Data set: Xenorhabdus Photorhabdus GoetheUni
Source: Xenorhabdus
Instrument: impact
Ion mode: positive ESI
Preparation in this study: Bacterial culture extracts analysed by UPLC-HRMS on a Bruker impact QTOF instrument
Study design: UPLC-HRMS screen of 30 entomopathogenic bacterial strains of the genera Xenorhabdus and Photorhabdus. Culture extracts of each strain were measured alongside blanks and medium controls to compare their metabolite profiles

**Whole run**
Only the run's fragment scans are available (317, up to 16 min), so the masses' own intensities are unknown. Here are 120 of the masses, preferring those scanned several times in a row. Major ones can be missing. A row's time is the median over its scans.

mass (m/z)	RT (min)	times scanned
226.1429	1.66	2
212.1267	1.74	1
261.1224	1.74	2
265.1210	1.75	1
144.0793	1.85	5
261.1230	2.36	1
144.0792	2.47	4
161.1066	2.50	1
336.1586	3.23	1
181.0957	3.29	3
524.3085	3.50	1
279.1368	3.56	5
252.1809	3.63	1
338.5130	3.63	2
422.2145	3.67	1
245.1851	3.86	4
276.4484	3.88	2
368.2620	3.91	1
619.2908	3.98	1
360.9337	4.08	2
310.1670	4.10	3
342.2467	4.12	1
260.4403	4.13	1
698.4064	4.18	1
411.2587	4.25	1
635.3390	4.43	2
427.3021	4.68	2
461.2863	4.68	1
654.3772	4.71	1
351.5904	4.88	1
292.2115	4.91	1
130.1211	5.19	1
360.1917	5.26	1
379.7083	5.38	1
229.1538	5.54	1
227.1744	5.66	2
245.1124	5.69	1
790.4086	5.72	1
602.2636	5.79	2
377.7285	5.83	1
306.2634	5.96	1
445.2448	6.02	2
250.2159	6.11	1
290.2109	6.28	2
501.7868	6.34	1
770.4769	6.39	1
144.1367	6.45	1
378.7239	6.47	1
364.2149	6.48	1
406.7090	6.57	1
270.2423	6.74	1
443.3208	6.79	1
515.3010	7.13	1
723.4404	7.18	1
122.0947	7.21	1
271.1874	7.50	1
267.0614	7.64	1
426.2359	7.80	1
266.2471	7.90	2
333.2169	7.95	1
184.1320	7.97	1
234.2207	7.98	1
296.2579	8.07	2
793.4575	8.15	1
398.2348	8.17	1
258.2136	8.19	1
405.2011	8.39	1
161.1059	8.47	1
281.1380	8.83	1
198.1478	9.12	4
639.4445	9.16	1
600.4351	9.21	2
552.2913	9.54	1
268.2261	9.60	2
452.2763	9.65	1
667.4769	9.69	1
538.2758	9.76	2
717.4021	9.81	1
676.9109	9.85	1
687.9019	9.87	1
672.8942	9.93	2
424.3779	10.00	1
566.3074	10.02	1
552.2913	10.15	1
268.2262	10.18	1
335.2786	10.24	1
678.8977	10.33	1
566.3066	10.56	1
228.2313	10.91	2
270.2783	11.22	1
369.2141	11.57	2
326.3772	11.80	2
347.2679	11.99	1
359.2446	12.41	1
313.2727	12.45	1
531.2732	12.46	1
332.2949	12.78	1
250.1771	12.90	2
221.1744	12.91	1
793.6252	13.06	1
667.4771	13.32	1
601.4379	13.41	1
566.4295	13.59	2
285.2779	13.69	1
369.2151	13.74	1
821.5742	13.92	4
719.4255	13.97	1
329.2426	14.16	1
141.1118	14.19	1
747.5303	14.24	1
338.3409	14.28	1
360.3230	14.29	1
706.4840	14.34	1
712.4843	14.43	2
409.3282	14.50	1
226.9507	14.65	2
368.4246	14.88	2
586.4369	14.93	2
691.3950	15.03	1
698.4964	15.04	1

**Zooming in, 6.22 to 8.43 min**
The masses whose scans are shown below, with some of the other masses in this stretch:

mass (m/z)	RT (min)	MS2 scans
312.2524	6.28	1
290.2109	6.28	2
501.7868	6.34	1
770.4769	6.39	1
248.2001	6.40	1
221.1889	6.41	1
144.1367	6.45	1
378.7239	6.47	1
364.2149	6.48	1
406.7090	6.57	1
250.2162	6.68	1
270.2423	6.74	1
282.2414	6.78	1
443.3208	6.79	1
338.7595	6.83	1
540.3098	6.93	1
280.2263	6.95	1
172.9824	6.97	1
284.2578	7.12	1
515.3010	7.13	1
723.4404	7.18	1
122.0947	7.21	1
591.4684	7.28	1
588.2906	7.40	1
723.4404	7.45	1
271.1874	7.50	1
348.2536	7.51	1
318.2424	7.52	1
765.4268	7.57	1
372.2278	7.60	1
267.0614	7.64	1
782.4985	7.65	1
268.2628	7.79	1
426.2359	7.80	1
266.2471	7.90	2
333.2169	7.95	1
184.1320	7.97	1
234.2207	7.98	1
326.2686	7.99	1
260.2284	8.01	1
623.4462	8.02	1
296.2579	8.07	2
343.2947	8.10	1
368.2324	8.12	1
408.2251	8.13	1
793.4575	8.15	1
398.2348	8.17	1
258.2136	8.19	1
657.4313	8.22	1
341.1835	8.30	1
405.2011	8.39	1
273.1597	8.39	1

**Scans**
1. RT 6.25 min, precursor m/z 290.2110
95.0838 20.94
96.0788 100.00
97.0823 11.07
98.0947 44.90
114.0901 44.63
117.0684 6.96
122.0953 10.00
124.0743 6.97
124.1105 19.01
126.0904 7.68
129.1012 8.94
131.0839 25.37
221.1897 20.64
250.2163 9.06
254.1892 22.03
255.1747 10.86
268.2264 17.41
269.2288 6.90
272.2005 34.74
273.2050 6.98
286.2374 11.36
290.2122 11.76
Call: Ion C18H28NO2+, likely [M+H]+ of C18H27NO2; structure open. Confidence 0.82.
Peak formulas, by exact mass:
- 95.0838 C7H11+ (C11H17NO2 lost)
- 96.0788 C6H10N+ (C12H18O2 lost)
- 98.0947 C6H12N+ (C12H16O2 lost)
- 114.0901 C6H12NO+ (C12H16O lost)
- 117.0684 C9H9+ (C9H19NO2 lost)
- 122.0953 C8H12N+ (C10H16O2 lost)
- 124.0743 C7H10NO+ (C11H18O lost)
- 124.1105 C8H14N+ (C10H14O2 lost)
- 126.0904 C7H12NO+ (C11H16O lost)
- 131.0839 C10H11+ (C8H17NO2 lost)
- 221.1897 C15H25O+ (C3H3NO lost)
- 254.1892 C18H24N+ (2 H2O lost)
- 255.1747 C18H23O+ (H2O + NH3 lost)
- 272.2005 C18H26NO+ (H2O lost)

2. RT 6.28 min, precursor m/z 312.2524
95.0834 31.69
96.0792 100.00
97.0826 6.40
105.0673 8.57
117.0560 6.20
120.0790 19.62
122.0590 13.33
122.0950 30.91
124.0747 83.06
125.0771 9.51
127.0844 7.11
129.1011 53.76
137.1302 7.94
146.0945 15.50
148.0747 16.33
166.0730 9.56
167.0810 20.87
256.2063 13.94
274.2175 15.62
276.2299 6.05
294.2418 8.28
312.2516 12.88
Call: Tentative composition C18H34NO3+. Confidence 0.80.
Peak formulas, by exact mass:
- 95.0834 C7H11+
- 96.0792 C6H10N+
- 105.0673 C8H9+
- 120.0790 C8H10N+
- 122.0590 C7H8NO+
- 122.0950 C8H12N+ (C10H22O3 lost)
- 124.0747 C7H10NO+ (C11H24O2 lost)
- 137.1302 C10H17+ (C8H17NO3 lost)
- 146.0945 C10H12N+
- 148.0747 C9H10NO+
- 276.2299 C18H30NO+ (2 H2O lost)
- 294.2418 C18H32NO2+ (H2O lost)
- 312.2516 C18H34NO3+ (precursor)

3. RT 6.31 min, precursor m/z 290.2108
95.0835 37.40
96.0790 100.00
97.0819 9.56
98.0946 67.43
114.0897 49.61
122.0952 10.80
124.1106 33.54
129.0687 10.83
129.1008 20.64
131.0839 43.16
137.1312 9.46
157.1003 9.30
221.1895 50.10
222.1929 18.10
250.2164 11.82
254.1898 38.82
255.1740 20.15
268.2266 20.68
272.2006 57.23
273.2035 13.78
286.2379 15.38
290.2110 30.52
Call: Ion C18H28NO2+, likely [M+H]+ of C18H27NO2; structure open. Confidence 0.82.
Peak formulas, by exact mass:
- 95.0835 C7H11+ (C11H17NO2 lost)
- 96.0790 C6H10N+ (C12H18O2 lost)
- 98.0946 C6H12N+ (C12H16O2 lost)
- 114.0897 C6H12NO+ (C12H16O lost)
- 122.0952 C8H12N+ (C10H16O2 lost)
- 124.1106 C8H14N+ (C10H14O2 lost)
- 129.0687 C10H9+ (C8H19NO2 lost)
- 131.0839 C10H11+ (C8H17NO2 lost)
- 137.1312 C10H17+ (C8H11NO2 lost)
- 157.1003 C12H13+ (C6H15NO2 lost)
- 221.1895 C15H25O+ (C3H3NO lost)
- 254.1898 C18H24N+ (2 H2O lost)
- 255.1740 C18H23O+ (H2O + NH3 lost)
- 272.2006 C18H26NO+ (H2O lost)
- 290.2110 C18H28NO2+ (precursor)

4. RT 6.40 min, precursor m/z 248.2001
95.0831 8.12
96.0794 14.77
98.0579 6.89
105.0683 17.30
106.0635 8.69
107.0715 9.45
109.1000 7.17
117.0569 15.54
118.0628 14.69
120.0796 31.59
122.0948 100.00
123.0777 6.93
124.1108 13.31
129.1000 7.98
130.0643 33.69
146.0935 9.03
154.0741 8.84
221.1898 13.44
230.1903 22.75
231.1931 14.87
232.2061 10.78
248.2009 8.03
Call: Composition C16H26NO+; not identified further. Confidence 1.00.
Peak formulas, by exact mass:
- 95.0831 C7H11+ (C9H15NO lost)
- 96.0794 C6H10N+ (C10H16O lost)
- 98.0579 C5H8NO+ (C11H18 lost)
- 105.0683 C8H9+ (C8H17NO lost)
- 106.0635 C7H8N+ (C9H18O lost)
- 109.1000 C8H13+ (C8H13NO lost)
- 118.0628 C8H8N+ (C8H18O lost)
- 120.0796 C8H10N+ (C8H16O lost)
- 122.0948 C8H12N+ (C8H14O lost)
- 123.0777 C8H11O+ (C8H15N lost)
- 124.1108 C8H14N+ (C8H12O lost)
- 130.0643 C9H8N+
- 146.0935 C10H12N+ (C6H14O lost)
- 221.1898 C15H25O+ (HCN lost)
- 230.1903 C16H24N+ (H2O lost)
- 248.2009 C16H26NO+ (precursor)

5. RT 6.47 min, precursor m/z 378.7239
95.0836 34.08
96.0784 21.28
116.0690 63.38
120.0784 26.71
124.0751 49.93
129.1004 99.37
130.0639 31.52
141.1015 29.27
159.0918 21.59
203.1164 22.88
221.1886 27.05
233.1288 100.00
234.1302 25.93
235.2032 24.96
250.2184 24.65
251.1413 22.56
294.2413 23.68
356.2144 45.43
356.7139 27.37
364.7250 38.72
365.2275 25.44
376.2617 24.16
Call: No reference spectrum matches. No confident formula. Small ions: 116.0690 C5H10NO2+.

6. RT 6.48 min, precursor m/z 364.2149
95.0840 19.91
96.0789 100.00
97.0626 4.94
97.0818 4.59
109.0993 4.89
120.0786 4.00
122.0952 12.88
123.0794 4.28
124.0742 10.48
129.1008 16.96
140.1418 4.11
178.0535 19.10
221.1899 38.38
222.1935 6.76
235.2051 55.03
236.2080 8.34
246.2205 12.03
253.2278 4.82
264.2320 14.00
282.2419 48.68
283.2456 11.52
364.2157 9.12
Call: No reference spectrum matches. Tentative formulas, best first: C17H34NO5S+ 0.13.

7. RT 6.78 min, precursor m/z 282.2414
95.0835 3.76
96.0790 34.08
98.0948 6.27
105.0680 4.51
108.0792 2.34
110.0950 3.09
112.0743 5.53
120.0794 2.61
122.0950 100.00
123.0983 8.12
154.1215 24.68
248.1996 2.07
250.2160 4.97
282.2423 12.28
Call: Composition C17H32NO2+; not identified further. Confidence 0.99.
Peak formulas, by exact mass:
- 96.0790 C6H10N+ (C11H22O2 lost)
- 98.0948 C6H12N+ (C11H20O2 lost)
- 105.0680 C8H9+
- 112.0743 C6H10NO+ (C11H22O lost)
- 122.0950 C8H12N+ (C9H20O2 lost)
- 154.1215 C9H16NO+ (C8H16O lost)
- 250.2160 C16H28NO+ (CH4O lost)
- 282.2423 C17H32NO2+ (precursor)

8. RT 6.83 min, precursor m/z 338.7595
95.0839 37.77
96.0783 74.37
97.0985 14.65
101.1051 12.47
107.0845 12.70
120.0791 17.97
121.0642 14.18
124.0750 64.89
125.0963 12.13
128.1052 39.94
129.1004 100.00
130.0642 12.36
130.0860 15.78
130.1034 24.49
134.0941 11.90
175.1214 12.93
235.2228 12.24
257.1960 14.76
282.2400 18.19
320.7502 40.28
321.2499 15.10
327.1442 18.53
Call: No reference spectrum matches. No confident formula. Small ions: 101.1051 C5H13N2+, 97.0985 C7H13+.

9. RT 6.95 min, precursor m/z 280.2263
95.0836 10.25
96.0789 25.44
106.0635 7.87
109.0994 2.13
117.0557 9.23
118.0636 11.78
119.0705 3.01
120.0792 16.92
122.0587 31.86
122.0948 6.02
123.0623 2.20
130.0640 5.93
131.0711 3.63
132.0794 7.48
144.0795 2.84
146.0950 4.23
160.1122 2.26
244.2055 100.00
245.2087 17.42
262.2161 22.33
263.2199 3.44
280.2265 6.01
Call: Ion C17H30NO2+, likely [M+H]+ of C17H29NO2; structure open. Confidence 0.82.
Peak formulas, by exact mass:
- 95.0836 C7H11+ (C10H19NO2 lost)
- 96.0789 C6H10N+ (C11H20O2 lost)
- 106.0635 C7H8N+ (C10H22O2 lost)
- 118.0636 C8H8N+
- 120.0792 C8H10N+ (C9H20O2 lost)
- 122.0587 C7H8NO+ (C10H22O lost)
- 122.0948 C8H12N+ (C9H18O2 lost)
- 130.0640 C9H8N+
- 132.0794 C9H10N+
- 146.0950 C10H12N+
- 244.2055 C17H26N+ (2 H2O lost)
- 262.2161 C17H28NO+ (H2O lost)
- 280.2265 C17H30NO2+ (precursor)

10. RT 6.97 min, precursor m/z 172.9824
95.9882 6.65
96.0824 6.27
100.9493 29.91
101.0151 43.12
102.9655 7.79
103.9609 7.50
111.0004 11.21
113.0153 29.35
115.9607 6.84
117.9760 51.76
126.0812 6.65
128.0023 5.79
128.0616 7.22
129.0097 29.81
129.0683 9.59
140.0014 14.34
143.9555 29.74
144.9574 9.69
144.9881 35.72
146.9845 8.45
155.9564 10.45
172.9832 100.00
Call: Tentative composition C5H5N2OS2+. Confidence 0.90.
Peak formulas, by exact mass:
- 95.9882 C4H2NS+ (CH3NOS lost)
- 100.9493 C3HS2+ (C2H4N2O lost)
- 101.0151 C3H5N2S+ (C2OS lost)
- 102.9655 C3H3S2+ (C2H2N2O lost)
- 103.9609 C2H2NS2+ (C3H3NO lost)
- 111.0004 C4H3N2S+ (CH2OS lost)
- 113.0153 C4H5N2S+ (COS lost)
- 115.9607 C3H2NS2+ (C2H3NO lost)
- 117.9760 C3H4NS2+ (C2HNO lost)
- 129.0097 C4H5N2OS+ (CS lost)
- 143.9555 C4H2NOS2+ (CH3N lost)
- 144.9881 C4H5N2S2+ (CO lost)
- 172.9832 C5H5N2OS2+ (precursor)

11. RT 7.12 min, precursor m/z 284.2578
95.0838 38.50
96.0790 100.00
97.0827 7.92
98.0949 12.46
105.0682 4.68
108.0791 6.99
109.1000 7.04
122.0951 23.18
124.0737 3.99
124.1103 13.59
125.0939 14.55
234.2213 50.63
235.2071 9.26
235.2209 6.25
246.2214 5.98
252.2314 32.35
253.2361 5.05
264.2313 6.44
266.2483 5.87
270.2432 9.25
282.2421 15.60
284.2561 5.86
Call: Ion C17H34NO2+, likely [M+H]+ of C17H33NO2; structure open. Confidence 0.76.
Peak formulas, by exact mass:
- 95.0838 C7H11+ (C10H23NO2 lost)
- 96.0790 C6H10N+ (C11H24O2 lost)
- 98.0949 C6H12N+ (C11H22O2 lost)
- 105.0682 C8H9+
- 108.0791 C7H10N+
- 109.1000 C8H13+ (C9H21NO2 lost)
- 122.0951 C8H12N+
- 124.1103 C8H14N+ (C9H20O2 lost)
- 125.0939 C8H13O+ (C9H21NO lost)
- 234.2213 C16H28N+
- 252.2314 C16H30NO+ (CH4O lost)
- 266.2483 C17H32NO+ (H2O lost)
- 270.2432 C16H32NO2+ (CH2 lost)
- 284.2561 C17H34NO2+ (precursor)

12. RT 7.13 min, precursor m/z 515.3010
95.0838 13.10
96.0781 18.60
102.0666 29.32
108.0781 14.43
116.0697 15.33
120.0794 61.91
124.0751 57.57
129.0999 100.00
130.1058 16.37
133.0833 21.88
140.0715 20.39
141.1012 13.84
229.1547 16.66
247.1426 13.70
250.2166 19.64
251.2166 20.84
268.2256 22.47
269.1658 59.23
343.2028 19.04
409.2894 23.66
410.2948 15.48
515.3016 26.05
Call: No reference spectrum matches. No confident formula. Small ions: 116.0697 C5H10NO2+.

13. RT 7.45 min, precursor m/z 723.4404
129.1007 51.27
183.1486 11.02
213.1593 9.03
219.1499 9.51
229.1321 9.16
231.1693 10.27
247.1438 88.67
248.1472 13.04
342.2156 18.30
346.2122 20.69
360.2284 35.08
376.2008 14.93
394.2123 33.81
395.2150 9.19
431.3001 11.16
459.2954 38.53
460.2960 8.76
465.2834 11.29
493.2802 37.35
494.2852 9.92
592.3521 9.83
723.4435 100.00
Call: Ion C39H59N6O7+, likely [M+H]+ of C39H58N6O7; structure open. Confidence 0.77.
Peak formulas, by exact mass:
- 129.1007 C6H13N2O+
- 183.1486 C10H19N2O+
- 229.1321 C14H17N2O+
- 231.1693 C11H23N2O3+
- 493.2802 C28H37N4O4+
- 723.4435 C39H59N6O7+ (precursor)

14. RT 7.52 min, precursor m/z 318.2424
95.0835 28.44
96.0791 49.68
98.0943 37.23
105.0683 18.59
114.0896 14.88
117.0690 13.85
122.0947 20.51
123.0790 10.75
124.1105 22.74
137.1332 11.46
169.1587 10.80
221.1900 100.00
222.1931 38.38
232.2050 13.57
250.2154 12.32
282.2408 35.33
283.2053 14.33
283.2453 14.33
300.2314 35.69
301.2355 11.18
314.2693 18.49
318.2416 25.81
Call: Tentative composition C20H32NO2+. A better scan would help confirm this. Confidence 0.71.
Peak formulas, by exact mass:
- 95.0835 C7H11+
- 96.0791 C6H10N+
- 98.0943 C6H12N+
- 105.0683 C8H9+
- 114.0896 C6H12NO+
- 117.0690 C9H9+
- 122.0947 C8H12N+ (C12H20O2 lost)
- 123.0790 C8H11O+ (C12H21NO lost)
- 124.1105 C8H14N+ (C12H18O2 lost)
- 169.1587 C11H21O+ (C9H11NO lost)
- 221.1900 C15H25O+ (C5H7NO lost)
- 232.2050 C16H26N+ (C4H6O2 lost)
- 250.2154 C16H28NO+ (C4H4O lost)
- 283.2053 C20H27O+ (H2O + NH3 lost)
- 300.2314 C20H30NO+ (H2O lost)
- 318.2416 C20H32NO2+ (precursor)

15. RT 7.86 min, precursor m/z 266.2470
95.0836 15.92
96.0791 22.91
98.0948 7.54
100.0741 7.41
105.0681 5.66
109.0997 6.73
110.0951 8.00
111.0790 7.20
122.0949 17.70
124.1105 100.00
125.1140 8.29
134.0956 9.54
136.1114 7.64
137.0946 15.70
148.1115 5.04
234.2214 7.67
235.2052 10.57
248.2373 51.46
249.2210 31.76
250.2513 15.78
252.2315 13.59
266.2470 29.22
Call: Composition C17H32NO+; not identified further. Confidence 0.97.
Peak formulas, by exact mass:
- 95.0836 C7H11+ (C10H21NO lost)
- 96.0791 C6H10N+ (C11H22O lost)
- 98.0948 C6H12N+ (C11H20O lost)
- 100.0741 C5H10NO+ (C12H22 lost)
- 105.0681 C8H9+
- 109.0997 C8H13+ (C9H19NO lost)
- 110.0951 C7H12N+ (C10H20O lost)
- 111.0790 C7H11O+ (C10H21N lost)
- 122.0949 C8H12N+ (C9H20O lost)
- 124.1105 C8H14N+ (C9H18O lost)
- 134.0956 C9H12N+
- 136.1114 C9H14N+ (C8H18O lost)
- 137.0946 C9H13O+ (C8H19N lost)
- 234.2214 C16H28N+ (CH4O lost)
- 235.2052 C16H27O+ (CH5N lost)
- 248.2373 C17H30N+ (H2O lost)
- 249.2210 C17H29O+ (NH3 lost)
- 252.2315 C16H30NO+ (CH2 lost)
- 266.2470 C17H32NO+ (precursor)

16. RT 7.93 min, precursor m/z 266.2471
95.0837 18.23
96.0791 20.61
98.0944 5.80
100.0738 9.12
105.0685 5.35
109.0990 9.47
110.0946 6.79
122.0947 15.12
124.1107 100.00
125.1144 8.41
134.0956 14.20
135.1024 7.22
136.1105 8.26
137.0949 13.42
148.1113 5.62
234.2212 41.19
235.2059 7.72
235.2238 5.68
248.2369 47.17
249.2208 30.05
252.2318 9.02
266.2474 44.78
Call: Composition C17H32NO+; not identified further. Confidence 0.97.
Peak formulas, by exact mass:
- 95.0837 C7H11+ (C10H21NO lost)
- 96.0791 C6H10N+ (C11H22O lost)
- 98.0944 C6H12N+ (C11H20O lost)
- 100.0738 C5H10NO+ (C12H22 lost)
- 105.0685 C8H9+
- 109.0990 C8H13+ (C9H19NO lost)
- 110.0946 C7H12N+ (C10H20O lost)
- 122.0947 C8H12N+ (C9H20O lost)
- 124.1107 C8H14N+ (C9H18O lost)
- 134.0956 C9H12N+
- 136.1105 C9H14N+ (C8H18O lost)
- 137.0949 C9H13O+ (C8H19N lost)
- 234.2212 C16H28N+ (CH4O lost)
- 235.2059 C16H27O+ (CH5N lost)
- 248.2369 C17H30N+ (H2O lost)
- 249.2208 C17H29O+ (NH3 lost)
- 252.2318 C16H30NO+ (CH2 lost)
- 266.2474 C17H32NO+ (precursor)

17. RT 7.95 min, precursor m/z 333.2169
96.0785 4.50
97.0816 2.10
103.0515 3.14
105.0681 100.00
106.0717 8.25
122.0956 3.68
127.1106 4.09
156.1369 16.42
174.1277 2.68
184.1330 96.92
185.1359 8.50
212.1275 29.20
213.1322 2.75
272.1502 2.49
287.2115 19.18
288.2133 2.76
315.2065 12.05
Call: Ion C19H29N2O3+, likely [M+H]+ of C19H28N2O3; structure open. Confidence 0.94.
Peak formulas, by exact mass:
- 96.0785 C6H10N+
- 105.0681 C8H9+
- 127.1106 C8H15O+
- 156.1369 C9H18NO+ (C10H11NO2 lost)
- 184.1330 C10H18NO2+ (C9H11NO lost)
- 212.1275 C11H18NO3+ (C8H11N lost)
- 287.2115 C18H27N2O+ (CH2O2 lost)
- 315.2065 C19H27N2O2+ (H2O lost)

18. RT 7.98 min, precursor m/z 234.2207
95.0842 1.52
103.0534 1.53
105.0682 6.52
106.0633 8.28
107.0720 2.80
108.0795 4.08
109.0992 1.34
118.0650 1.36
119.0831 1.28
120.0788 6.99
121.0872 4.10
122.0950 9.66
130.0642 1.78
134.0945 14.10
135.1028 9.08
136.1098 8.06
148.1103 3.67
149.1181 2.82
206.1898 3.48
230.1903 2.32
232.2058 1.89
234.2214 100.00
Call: Ion C16H28N+, likely [M+H]+ of C16H27N; structure open. Confidence 0.84.
Peak formulas, by exact mass:
- 95.0842 C7H11+ (C9H17N lost)
- 103.0534 C8H7+
- 105.0682 C8H9+ (C8H19N lost)
- 106.0633 C7H8N+ (C9H20 lost)
- 108.0795 C7H10N+ (C9H18 lost)
- 109.0992 C8H13+ (C8H15N lost)
- 119.0831 C9H11+ (C7H17N lost)
- 120.0788 C8H10N+ (C8H18 lost)
- 122.0950 C8H12N+ (C8H16 lost)
- 134.0945 C9H12N+ (C7H16 lost)
- 136.1098 C9H14N+ (C7H14 lost)
- 148.1103 C10H14N+ (C6H14 lost)
- 206.1898 C14H24N+ (C2H4 lost)
- 234.2214 C16H28N+ (precursor)
Possible structures for C16H27N [M+H]+ (probability):
- CCCCCCCC=CC=CC1=NCCCC1 (in silico) 0.07
- 2-octyl-4,5,6,7-tetrahydro-1H-indole, CCCCCCCCc1cc2c([nH]1)CCCC2 0.05
- something else 0.88

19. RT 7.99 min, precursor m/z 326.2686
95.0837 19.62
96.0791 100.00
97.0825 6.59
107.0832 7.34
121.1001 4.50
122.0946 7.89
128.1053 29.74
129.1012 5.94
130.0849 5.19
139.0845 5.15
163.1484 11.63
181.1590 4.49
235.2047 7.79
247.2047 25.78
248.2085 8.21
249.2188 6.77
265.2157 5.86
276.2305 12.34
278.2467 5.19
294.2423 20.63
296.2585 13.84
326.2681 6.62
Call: Ion C19H36NO3+, likely [M+H]+ of C19H35NO3; structure open. Confidence 0.81.
Peak formulas, by exact mass:
- 95.0837 C7H11+
- 96.0791 C6H10N+
- 107.0832 C8H11+
- 121.1001 C9H13+
- 122.0946 C8H12N+
- 128.1053 C7H14NO+ (C12H22O2 lost)
- 130.0849 C6H12NO2+ (C13H24O lost)
- 163.1484 C12H19+ (C7H17NO3 lost)
- 181.1590 C12H21O+ (C7H15NO2 lost)
- 235.2047 C16H27O+ (C3H9NO2 lost)
- 247.2047 C17H27O+
- 249.2188 C17H29O+ (C2H7NO2 lost)
- 265.2157 C17H29O2+ (C2H7NO lost)
- 276.2305 C18H30NO+
- 278.2467 C18H32NO+ (CH4O2 lost)
- 294.2423 C18H32NO2+ (CH4O lost)
- 296.2585 C18H34NO2+ (CH2O lost)
- 326.2681 C19H36NO3+ (precursor)

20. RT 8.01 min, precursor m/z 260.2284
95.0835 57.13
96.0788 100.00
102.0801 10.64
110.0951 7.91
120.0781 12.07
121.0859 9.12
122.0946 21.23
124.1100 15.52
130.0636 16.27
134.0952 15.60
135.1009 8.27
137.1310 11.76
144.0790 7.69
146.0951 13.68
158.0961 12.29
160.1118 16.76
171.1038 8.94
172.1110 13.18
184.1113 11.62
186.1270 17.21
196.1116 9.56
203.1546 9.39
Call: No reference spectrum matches. No confident formula.

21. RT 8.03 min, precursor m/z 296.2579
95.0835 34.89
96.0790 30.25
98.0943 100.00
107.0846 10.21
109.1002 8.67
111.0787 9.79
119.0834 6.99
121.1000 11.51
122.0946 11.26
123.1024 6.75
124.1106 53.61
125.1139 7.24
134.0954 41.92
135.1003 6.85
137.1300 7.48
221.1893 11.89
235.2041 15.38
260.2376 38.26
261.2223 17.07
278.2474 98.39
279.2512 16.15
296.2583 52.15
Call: Composition C18H34NO2+; not identified further. Confidence 1.00.
Peak formulas, by exact mass:
- 95.0835 C7H11+
- 96.0790 C6H10N+
- 98.0943 C6H12N+ (C12H22O2 lost)
- 107.0846 C8H11+ (C10H23NO2 lost)
- 109.1002 C8H13+ (C10H21NO2 lost)
- 111.0787 C7H11O+ (C11H23NO lost)
- 119.0834 C9H11+
- 121.1000 C9H13+ (C9H21NO2 lost)
- 122.0946 C8H12N+ (C10H22O2 lost)
- 124.1106 C8H14N+ (C10H20O2 lost)
- 134.0954 C9H12N+
- 137.1300 C10H17+ (C8H17NO2 lost)
- 221.1893 C15H25O+ (C3H9NO lost)
- 235.2041 C16H27O+ (C2H7NO lost)
- 260.2376 C18H30N+ (2 H2O lost)
- 278.2474 C18H32NO+ (H2O lost)
- 296.2583 C18H34NO2+ (precursor)

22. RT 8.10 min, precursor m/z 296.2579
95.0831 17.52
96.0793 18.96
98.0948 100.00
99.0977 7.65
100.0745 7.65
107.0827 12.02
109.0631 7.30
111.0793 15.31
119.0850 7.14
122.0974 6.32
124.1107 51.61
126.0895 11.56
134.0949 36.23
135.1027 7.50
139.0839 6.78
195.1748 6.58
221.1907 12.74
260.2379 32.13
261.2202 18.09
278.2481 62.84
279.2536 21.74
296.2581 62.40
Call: Ion C18H34NO2+, likely [M+H]+ of C18H33NO2; structure open. Confidence 0.82.
Peak formulas, by exact mass:
- 95.0831 C7H11+
- 96.0793 C6H10N+
- 98.0948 C6H12N+ (C12H22O2 lost)
- 100.0745 C5H10NO+ (C13H24O lost)
- 107.0827 C8H11+ (C10H23NO2 lost)
- 109.0631 C7H9O+ (C11H25NO lost)
- 111.0793 C7H11O+ (C11H23NO lost)
- 119.0850 C9H11+
- 124.1107 C8H14N+ (C10H20O2 lost)
- 126.0895 C7H12NO+ (C11H22O lost)
- 134.0949 C9H12N+
- 261.2202 C18H29O+ (H2O + NH3 lost)
- 278.2481 C18H32NO+ (H2O lost)
- 296.2581 C18H34NO2+ (precursor)

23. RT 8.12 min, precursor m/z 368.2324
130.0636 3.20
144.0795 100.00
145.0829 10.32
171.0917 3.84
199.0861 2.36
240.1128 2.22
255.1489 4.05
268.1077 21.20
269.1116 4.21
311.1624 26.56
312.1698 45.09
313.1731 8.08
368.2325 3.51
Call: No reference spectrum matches. Tentative formulas, best first: C22H30N3O2+ 0.56. Top candidate: [M+H]+ of C22H29N3O2. If C22H30N3O2+: fragments: 312.1698 C18H22N3O2+, 268.1077 C15H14N3O2+, 255.1489 C16H19N2O+, 144.0795 C10H10N+. Neutral losses: C4H8 to 312.1698.

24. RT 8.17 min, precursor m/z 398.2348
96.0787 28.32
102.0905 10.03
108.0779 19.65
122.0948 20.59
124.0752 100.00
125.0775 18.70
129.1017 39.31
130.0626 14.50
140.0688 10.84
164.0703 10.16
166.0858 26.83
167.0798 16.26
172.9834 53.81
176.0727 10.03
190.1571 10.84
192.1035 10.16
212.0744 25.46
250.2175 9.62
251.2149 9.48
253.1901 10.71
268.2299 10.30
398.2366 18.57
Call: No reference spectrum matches. No confident formula.

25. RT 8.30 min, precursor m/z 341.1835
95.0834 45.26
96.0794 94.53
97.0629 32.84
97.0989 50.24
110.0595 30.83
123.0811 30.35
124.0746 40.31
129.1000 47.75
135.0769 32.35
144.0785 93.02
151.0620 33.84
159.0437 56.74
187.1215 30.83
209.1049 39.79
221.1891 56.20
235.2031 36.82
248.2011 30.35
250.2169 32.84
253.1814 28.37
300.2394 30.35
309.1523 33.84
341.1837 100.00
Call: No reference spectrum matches. Tentative formulas, best first: C20H25N2O3+ 0.39. Small ions: 123.0811 C8H11O+, 97.0989 C7H13+.

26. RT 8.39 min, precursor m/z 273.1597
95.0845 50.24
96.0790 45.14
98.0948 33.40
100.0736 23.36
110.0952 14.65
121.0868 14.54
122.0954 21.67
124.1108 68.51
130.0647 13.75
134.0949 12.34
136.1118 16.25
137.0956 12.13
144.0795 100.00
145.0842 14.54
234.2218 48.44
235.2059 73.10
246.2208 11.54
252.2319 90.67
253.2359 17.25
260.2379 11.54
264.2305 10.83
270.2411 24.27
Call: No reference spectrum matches. No confident formula. Small ions: 136.1118 C9H14N+, 98.0948 C6H12N+.

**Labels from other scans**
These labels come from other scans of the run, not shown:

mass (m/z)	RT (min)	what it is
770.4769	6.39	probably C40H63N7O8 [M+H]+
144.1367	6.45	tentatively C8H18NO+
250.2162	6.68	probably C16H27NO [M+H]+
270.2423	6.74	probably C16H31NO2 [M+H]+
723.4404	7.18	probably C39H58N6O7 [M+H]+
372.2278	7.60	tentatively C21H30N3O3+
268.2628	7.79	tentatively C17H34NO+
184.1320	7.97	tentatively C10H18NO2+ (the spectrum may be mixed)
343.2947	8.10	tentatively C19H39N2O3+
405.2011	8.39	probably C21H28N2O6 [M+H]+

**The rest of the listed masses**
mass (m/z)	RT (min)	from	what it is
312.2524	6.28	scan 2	tentatively C18H34NO3+
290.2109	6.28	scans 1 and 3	probably C18H27NO2 [M+H]+
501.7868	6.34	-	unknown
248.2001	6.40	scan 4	C16H26NO+
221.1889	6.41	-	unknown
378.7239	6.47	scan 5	unknown
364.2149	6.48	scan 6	unknown
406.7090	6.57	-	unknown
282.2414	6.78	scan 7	C17H32NO2+
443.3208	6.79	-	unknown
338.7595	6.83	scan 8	unknown
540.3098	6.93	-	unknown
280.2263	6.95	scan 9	probably C17H29NO2 [M+H]+
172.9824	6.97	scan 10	tentatively C5H5N2OS2+
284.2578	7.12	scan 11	probably C17H33NO2 [M+H]+
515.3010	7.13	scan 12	unknown
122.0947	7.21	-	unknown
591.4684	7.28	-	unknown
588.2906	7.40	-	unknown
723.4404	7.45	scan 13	probably C39H58N6O7 [M+H]+
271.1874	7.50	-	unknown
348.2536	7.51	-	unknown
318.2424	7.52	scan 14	tentatively C20H32NO2+
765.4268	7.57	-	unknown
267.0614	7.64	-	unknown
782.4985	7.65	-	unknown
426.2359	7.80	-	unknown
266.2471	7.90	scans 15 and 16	C17H32NO+
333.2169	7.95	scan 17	probably C19H28N2O3 [M+H]+
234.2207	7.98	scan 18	probably C16H27N [M+H]+
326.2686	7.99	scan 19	probably C19H35NO3 [M+H]+
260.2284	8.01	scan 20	unknown
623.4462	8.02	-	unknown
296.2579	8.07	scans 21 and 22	probably C18H33NO2 [M+H]+
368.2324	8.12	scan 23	unknown
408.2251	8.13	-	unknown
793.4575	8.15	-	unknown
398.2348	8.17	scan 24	unknown
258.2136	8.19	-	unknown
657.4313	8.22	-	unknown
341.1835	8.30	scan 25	unknown
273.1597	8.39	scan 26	unknown